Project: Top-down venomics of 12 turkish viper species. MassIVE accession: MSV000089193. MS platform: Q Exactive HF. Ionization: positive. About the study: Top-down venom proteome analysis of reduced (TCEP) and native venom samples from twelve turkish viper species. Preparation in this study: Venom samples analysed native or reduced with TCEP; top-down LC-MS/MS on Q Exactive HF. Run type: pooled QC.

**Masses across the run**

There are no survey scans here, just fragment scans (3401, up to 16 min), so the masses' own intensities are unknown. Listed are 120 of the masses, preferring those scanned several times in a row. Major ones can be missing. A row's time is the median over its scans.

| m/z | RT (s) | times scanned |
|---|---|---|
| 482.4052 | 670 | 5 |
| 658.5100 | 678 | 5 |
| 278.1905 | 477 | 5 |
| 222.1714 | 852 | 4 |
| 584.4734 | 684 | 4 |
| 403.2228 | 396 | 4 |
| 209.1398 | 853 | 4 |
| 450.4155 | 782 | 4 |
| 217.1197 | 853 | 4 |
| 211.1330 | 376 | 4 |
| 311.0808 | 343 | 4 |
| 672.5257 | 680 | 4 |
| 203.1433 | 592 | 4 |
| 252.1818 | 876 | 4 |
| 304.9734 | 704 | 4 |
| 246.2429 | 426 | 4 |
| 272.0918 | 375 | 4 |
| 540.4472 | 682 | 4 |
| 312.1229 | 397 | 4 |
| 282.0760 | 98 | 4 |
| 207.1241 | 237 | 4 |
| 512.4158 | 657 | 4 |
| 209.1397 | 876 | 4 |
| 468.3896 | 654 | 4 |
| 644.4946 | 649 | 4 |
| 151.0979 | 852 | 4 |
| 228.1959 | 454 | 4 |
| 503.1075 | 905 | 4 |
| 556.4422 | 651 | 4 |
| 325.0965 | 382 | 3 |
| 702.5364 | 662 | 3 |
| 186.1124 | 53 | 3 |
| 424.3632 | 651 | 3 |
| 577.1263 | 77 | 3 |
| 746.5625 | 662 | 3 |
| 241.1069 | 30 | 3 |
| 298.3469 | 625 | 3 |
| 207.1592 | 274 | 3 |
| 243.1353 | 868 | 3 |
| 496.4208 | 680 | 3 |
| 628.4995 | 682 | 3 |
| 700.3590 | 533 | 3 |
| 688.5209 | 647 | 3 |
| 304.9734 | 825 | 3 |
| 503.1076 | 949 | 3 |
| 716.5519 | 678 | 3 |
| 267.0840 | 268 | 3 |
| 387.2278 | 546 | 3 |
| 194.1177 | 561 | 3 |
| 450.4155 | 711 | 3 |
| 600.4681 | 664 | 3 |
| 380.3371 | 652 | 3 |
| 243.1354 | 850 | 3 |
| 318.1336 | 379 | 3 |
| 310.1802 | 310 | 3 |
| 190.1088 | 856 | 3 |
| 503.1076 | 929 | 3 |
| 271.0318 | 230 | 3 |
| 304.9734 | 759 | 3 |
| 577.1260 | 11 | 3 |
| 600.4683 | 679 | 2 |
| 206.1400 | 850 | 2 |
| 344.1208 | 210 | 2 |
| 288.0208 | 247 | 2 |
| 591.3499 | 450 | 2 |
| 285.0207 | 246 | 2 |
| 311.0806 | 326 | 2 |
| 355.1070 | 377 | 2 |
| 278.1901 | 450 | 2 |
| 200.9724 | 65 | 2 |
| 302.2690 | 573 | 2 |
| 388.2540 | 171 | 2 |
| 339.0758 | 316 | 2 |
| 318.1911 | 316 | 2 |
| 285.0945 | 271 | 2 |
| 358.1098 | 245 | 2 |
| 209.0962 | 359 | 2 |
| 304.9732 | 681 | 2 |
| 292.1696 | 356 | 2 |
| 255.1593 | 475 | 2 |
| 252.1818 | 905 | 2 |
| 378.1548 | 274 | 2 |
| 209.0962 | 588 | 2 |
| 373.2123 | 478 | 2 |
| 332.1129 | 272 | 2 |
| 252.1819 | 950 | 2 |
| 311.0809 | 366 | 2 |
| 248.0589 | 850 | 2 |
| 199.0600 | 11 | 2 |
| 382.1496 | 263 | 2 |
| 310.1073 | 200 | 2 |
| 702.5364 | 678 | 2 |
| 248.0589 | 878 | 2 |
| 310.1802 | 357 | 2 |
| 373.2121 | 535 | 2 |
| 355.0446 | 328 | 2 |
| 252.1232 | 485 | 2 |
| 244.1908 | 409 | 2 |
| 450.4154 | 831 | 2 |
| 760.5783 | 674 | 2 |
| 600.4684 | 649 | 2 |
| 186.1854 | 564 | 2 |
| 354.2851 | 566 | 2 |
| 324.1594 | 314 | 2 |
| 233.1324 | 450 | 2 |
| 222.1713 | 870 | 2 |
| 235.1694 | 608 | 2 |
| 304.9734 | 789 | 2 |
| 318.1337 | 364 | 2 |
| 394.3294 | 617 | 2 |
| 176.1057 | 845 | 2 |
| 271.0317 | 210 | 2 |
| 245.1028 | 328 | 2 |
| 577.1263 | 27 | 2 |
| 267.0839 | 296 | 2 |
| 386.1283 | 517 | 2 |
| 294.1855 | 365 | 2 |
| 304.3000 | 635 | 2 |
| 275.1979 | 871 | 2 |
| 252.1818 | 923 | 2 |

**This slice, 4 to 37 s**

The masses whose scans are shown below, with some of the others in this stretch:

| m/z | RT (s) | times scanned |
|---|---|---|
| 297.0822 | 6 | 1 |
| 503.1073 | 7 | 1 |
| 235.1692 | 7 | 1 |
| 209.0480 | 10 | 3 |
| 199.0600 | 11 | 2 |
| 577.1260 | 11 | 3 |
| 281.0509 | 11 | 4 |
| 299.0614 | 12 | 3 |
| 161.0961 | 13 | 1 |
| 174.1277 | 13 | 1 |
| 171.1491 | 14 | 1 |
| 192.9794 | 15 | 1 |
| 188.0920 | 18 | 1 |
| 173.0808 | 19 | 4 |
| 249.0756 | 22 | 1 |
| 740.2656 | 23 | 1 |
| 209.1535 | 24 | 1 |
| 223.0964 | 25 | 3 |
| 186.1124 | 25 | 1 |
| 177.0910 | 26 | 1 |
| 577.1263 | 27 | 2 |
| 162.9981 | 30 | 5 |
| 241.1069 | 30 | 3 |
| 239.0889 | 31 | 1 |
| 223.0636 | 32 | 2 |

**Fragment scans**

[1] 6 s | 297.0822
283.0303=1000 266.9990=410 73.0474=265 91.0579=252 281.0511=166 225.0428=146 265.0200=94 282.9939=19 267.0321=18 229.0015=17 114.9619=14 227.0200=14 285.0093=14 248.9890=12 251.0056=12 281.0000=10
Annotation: Likely iron adduct ion: FeC10H25O4S+.

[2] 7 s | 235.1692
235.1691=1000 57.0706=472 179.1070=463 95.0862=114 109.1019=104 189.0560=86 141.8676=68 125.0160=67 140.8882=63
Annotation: Tentatively 3,5-Ditert-butyl-4-hydroxybenzaldehyde, CC(C)(C)c1cc(C=O)cc(C(C)(C)C)c1O or a related isomer (C15H22O2, [M+H]+).
Ranked candidates for C15H22O2 [M+H]+:
  3,5-Ditert-butyl-4-hydroxybenzaldehyde, CC(C)(C)c1cc(C=O)cc(C(C)(C)C)c1O: 42%
  3,5-Di-tert-butylsalicylaldehyde, CC(C)(C)c1cc(C=O)c(O)c(C(C)(C)C)c1: 6%
  none of these: 52%
Assigned peaks:
  235.1691: precursor
  179.1070: C11H15O2+
  109.1019: C8H13+
  95.0862: C7H11+
  57.0706: C4H9+

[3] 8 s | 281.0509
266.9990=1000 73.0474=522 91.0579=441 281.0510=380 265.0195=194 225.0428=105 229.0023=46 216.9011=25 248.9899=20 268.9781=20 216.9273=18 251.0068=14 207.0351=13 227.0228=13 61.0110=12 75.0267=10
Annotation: Likely siloxane background ion.

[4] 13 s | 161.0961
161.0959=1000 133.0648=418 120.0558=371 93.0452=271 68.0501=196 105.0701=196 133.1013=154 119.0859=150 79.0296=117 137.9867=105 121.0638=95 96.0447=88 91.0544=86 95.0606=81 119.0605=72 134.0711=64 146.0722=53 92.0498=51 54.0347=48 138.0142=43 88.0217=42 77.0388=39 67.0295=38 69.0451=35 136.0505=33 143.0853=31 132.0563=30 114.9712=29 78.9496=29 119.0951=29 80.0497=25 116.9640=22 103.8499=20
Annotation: Tentative composition C11H13O+.

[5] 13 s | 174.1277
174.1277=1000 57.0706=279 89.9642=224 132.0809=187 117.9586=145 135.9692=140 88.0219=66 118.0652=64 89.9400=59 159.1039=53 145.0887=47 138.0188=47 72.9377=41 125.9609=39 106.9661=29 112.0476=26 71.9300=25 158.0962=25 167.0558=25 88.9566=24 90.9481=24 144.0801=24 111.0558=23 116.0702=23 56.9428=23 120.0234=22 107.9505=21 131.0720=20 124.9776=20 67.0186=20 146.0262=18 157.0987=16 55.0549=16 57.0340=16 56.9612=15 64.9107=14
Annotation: Likely 2,2,4-Trimethyl-1,2-dihydroquinoline, CC1=CC(C)(C)Nc2ccccc21 (C12H15N, [M+H]+).

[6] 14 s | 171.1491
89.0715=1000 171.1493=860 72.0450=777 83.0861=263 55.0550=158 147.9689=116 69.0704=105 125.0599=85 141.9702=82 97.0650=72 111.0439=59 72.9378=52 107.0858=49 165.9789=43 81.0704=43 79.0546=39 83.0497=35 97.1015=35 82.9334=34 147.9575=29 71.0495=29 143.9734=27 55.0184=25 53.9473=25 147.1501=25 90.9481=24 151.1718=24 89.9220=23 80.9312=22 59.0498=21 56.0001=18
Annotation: Tentatively 3-Cyclohexyl-1,1-dimethylurea, CN(C)C(=O)NC1CCCCC1 (C9H18N2O, [M+H]+).
Ranked candidates for C9H18N2O [M+H]+:
  3-Cyclohexyl-1,1-dimethylurea, CN(C)C(=O)NC1CCCCC1: 63%
  none of these: 37%
Assigned peaks:
  171.1493: precursor
  107.0858: C8H11+
  97.0650: C6H9O+
  89.0715: C3H9N2O+
  83.0861: C6H11+
  81.0704: C6H9+
  72.0450: C3H6NO+
  69.0704: C5H9+
  55.0550: C4H7+

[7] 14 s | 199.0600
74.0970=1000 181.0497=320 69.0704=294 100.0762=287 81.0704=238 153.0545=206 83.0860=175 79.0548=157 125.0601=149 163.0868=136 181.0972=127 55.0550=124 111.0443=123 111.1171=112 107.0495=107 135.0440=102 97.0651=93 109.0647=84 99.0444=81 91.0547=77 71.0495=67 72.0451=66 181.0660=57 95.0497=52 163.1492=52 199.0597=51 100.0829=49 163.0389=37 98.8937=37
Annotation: Composition C9H11O5+; not identified further.
Assigned peaks:
  199.0597: precursor
  181.0497: C9H9O4+
  153.0545: C8H9O3+
  135.0440: C8H7O2+
  125.0601: C7H9O2+
  111.0443: C6H7O2+
  109.0647: C7H9O+
  107.0495: C7H7O+
  99.0444: C5H7O2+
  97.0651: C6H9O+
  95.0497: C6H7O+
  91.0547: C7H7+
  83.0860: C6H11+
  81.0704: C6H9+
  79.0548: C6H7+
  71.0495: C4H7O+
  69.0704: C5H9+
  55.0550: C4H7+

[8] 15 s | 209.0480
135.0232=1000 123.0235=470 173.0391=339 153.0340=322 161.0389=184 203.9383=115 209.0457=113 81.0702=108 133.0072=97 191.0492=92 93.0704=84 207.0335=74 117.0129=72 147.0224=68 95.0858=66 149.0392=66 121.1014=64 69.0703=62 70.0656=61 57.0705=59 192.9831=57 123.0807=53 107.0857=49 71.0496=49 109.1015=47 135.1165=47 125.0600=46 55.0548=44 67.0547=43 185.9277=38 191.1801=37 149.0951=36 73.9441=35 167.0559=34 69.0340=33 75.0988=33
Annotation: Likely calcium adduct ion: CaC9H13O3+.

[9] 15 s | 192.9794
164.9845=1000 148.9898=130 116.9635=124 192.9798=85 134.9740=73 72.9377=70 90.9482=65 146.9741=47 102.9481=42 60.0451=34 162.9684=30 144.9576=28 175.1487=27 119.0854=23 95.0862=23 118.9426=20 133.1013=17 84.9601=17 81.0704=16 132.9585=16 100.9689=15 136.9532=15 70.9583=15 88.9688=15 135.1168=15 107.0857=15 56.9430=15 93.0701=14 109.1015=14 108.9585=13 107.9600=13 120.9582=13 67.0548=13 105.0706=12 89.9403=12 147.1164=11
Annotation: Likely inorganic or metal-containing ion.

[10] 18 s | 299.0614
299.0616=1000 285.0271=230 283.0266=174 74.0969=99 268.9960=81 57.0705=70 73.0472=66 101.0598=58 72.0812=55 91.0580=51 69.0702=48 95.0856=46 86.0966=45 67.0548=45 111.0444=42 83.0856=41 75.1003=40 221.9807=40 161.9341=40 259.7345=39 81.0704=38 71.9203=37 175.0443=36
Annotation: By mass alone: 95.0856 C7H11+, 86.0966 C5H12N+, 83.0856 C6H11+, 81.0704 C6H9+, 74.0969 C4H12N+, 72.0812 C4H10N+, 69.0702 C5H9+, 67.0548 C5H7+, 57.0705 C4H9+. Commonly read as 86.0966 (leucine or isoleucine immonium), though other structures fit. No confident formula. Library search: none.

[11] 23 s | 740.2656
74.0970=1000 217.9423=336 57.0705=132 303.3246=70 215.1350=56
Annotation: By mass alone: 74.0970 C4H12N+, 57.0705 C4H9+. No confident formula. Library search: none.

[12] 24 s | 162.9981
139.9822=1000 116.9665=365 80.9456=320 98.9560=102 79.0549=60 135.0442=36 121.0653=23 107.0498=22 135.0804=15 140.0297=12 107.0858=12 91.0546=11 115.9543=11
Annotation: Likely inorganic or metal-containing ion.

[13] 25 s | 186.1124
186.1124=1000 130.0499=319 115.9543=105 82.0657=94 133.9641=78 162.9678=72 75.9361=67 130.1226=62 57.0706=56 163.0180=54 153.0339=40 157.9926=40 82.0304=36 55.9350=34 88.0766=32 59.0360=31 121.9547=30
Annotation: Composition C9H16NO3+; not identified further.
Assigned peaks:
  186.1124: precursor
  130.1226: C7H16NO+
  130.0499: C5H8NO3+
  88.0766: C4H10NO+
  82.0657: C5H8N+
  57.0706: C4H9+

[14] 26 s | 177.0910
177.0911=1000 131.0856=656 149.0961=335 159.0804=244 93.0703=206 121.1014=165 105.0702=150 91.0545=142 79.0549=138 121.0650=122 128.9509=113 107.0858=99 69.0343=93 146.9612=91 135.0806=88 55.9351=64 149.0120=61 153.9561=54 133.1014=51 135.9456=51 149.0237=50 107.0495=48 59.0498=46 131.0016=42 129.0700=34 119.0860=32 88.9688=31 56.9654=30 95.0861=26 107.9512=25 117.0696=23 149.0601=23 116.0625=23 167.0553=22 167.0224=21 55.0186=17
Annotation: Composition C11H13O2+; not identified further.
Assigned peaks:
  177.0911: precursor
  159.0804: C11H11O+
  149.0961: C10H13O+
  135.0806: C9H11O+
  133.1014: C10H13+
  131.0856: C10H11+
  129.0700: C10H9+
  121.1014: C9H13+
  121.0650: C8H9O+
  119.0860: C9H11+
  107.0858: C8H11+
  107.0495: C7H7O+
  105.0702: C8H9+
  93.0703: C7H9+
  91.0545: C7H7+
  79.0549: C6H7+
  69.0343: C4H5O+
  59.0498: C3H7O+

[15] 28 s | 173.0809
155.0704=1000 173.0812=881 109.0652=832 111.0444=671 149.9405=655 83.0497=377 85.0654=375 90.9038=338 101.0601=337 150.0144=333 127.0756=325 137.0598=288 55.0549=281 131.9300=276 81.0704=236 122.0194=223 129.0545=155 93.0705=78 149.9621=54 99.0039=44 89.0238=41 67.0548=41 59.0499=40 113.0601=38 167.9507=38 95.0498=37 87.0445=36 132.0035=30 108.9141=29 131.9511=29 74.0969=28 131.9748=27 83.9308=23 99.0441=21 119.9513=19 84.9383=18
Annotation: Composition C8H13O4+; not identified further. May be an in-source fragment.
Assigned peaks:
  173.0812: precursor
  155.0704: C8H11O3+
  137.0598: C8H9O2+
  129.0545: C6H9O3+
  127.0756: C7H11O2+
  111.0444: C6H7O2+
  109.0652: C7H9O+
  101.0601: C5H9O2+
  93.0705: C7H9+
  89.0238: C3H5O3+
  85.0654: C5H9O+
  83.0497: C5H7O+
  81.0704: C6H9+
  67.0548: C5H7+
  59.0499: C3H7O+
  55.0549: C4H7+

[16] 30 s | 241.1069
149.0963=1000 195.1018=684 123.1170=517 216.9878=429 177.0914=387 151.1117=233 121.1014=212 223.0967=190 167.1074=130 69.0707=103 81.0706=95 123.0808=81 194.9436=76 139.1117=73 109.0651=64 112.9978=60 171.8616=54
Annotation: Likely formula C12H16O5 ([M+H]+, ion C12H17O5+).
Assigned peaks:
  223.0967: C12H15O4+
  195.1018: C11H15O3+
  177.0914: C11H13O2+
  167.1074: C10H15O2+
  151.1117: C10H15O+
  149.0963: C10H13O+
  139.1117: C9H15O+
  123.1170: C9H15+
  123.0808: C8H11O+
  121.1014: C9H13+
  109.0651: C7H9O+
  81.0706: C6H9+
  69.0707: C5H9+

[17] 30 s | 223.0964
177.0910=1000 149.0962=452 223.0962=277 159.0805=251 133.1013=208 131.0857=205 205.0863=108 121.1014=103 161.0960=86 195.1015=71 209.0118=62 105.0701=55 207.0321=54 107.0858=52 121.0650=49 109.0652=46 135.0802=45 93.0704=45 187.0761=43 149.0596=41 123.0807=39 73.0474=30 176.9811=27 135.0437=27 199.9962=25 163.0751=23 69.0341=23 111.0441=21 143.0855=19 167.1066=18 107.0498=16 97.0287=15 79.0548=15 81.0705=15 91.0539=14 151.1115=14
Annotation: Composition C12H15O4+; not identified further.
Assigned peaks:
  223.0962: precursor
  205.0863: C12H13O3+
  195.1015: C11H15O3+
  187.0761: C12H11O2+
  177.0910: C11H13O2+
  161.0960: C11H13O+
  159.0805: C11H11O+
  149.0962: C10H13O+
  149.0596: C9H9O2+
  135.0802: C9H11O+
  133.1013: C10H13+
  131.0857: C10H11+
  121.1014: C9H13+
  121.0650: C8H9O+
  109.0652: C7H9O+
  107.0858: C8H11+
  105.0701: C8H9+
  93.0704: C7H9+

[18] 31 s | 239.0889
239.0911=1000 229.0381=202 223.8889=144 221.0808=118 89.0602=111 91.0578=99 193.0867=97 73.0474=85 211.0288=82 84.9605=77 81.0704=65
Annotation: Composition C10H16NaO5+; not identified further. This ion alone may not settle the call.

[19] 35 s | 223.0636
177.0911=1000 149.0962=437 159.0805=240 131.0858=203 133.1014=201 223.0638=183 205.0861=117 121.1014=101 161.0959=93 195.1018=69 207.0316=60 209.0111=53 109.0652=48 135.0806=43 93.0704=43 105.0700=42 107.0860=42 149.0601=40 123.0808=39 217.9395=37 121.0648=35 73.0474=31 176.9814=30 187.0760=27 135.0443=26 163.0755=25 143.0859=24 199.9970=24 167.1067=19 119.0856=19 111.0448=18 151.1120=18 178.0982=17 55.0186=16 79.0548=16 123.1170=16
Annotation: By mass alone: 131.0858 C10H11+. No confident formula. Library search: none.

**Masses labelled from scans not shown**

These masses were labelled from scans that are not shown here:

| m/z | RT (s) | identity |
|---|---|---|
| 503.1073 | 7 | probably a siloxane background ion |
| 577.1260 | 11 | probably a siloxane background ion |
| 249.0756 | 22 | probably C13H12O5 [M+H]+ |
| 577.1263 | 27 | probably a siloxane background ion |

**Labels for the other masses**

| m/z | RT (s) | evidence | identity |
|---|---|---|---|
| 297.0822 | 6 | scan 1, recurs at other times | probably an iron adduct ion (perhaps background, or a peak's tail) |
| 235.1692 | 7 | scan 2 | tentatively 3,5-Ditert-butyl-4-hydroxybenzaldehyde or an isomer, C15H22O2 [M+H]+, usually a lab contaminant |
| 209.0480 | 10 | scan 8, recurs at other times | probably a calcium adduct ion (perhaps background, or a peak's tail) |
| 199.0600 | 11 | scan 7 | C9H11O5+ |
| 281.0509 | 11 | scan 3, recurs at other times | probably a siloxane background ion (perhaps background, or a peak's tail) |
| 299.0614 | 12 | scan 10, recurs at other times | no label (perhaps background, or a peak's tail) |
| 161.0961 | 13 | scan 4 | tentatively C11H13O+ |
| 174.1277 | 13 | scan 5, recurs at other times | likely 2,2,4-Trimethyl-1,2-dihydroquinoline, C12H15N [M+H]+, usually a lab contaminant (perhaps background, or a peak's tail) |
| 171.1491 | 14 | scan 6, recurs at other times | tentatively 3-Cyclohexyl-1,1-dimethylurea, C9H18N2O [M+H]+ (perhaps background, or a peak's tail) |
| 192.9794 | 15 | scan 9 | probably an inorganic or metal-containing ion |
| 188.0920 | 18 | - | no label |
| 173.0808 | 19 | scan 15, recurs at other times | C8H13O4+ (perhaps background, or a peak's tail) |
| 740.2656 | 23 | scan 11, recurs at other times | no label (perhaps background, or a peak's tail) |
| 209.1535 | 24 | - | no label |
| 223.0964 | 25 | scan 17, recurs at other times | C12H15O4+ (perhaps background, or a peak's tail) |
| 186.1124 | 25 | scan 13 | C9H16NO3+ |
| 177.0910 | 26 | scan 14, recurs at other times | C11H13O2+ (perhaps background, or a peak's tail) |
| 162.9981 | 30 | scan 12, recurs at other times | probably an inorganic or metal-containing ion (perhaps background, or a peak's tail) |
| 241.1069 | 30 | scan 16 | probably C12H16O5 [M+H]+ |
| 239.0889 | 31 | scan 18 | probably C10H16NaO5+ |
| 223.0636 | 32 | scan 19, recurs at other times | no label (perhaps background, or a peak's tail) |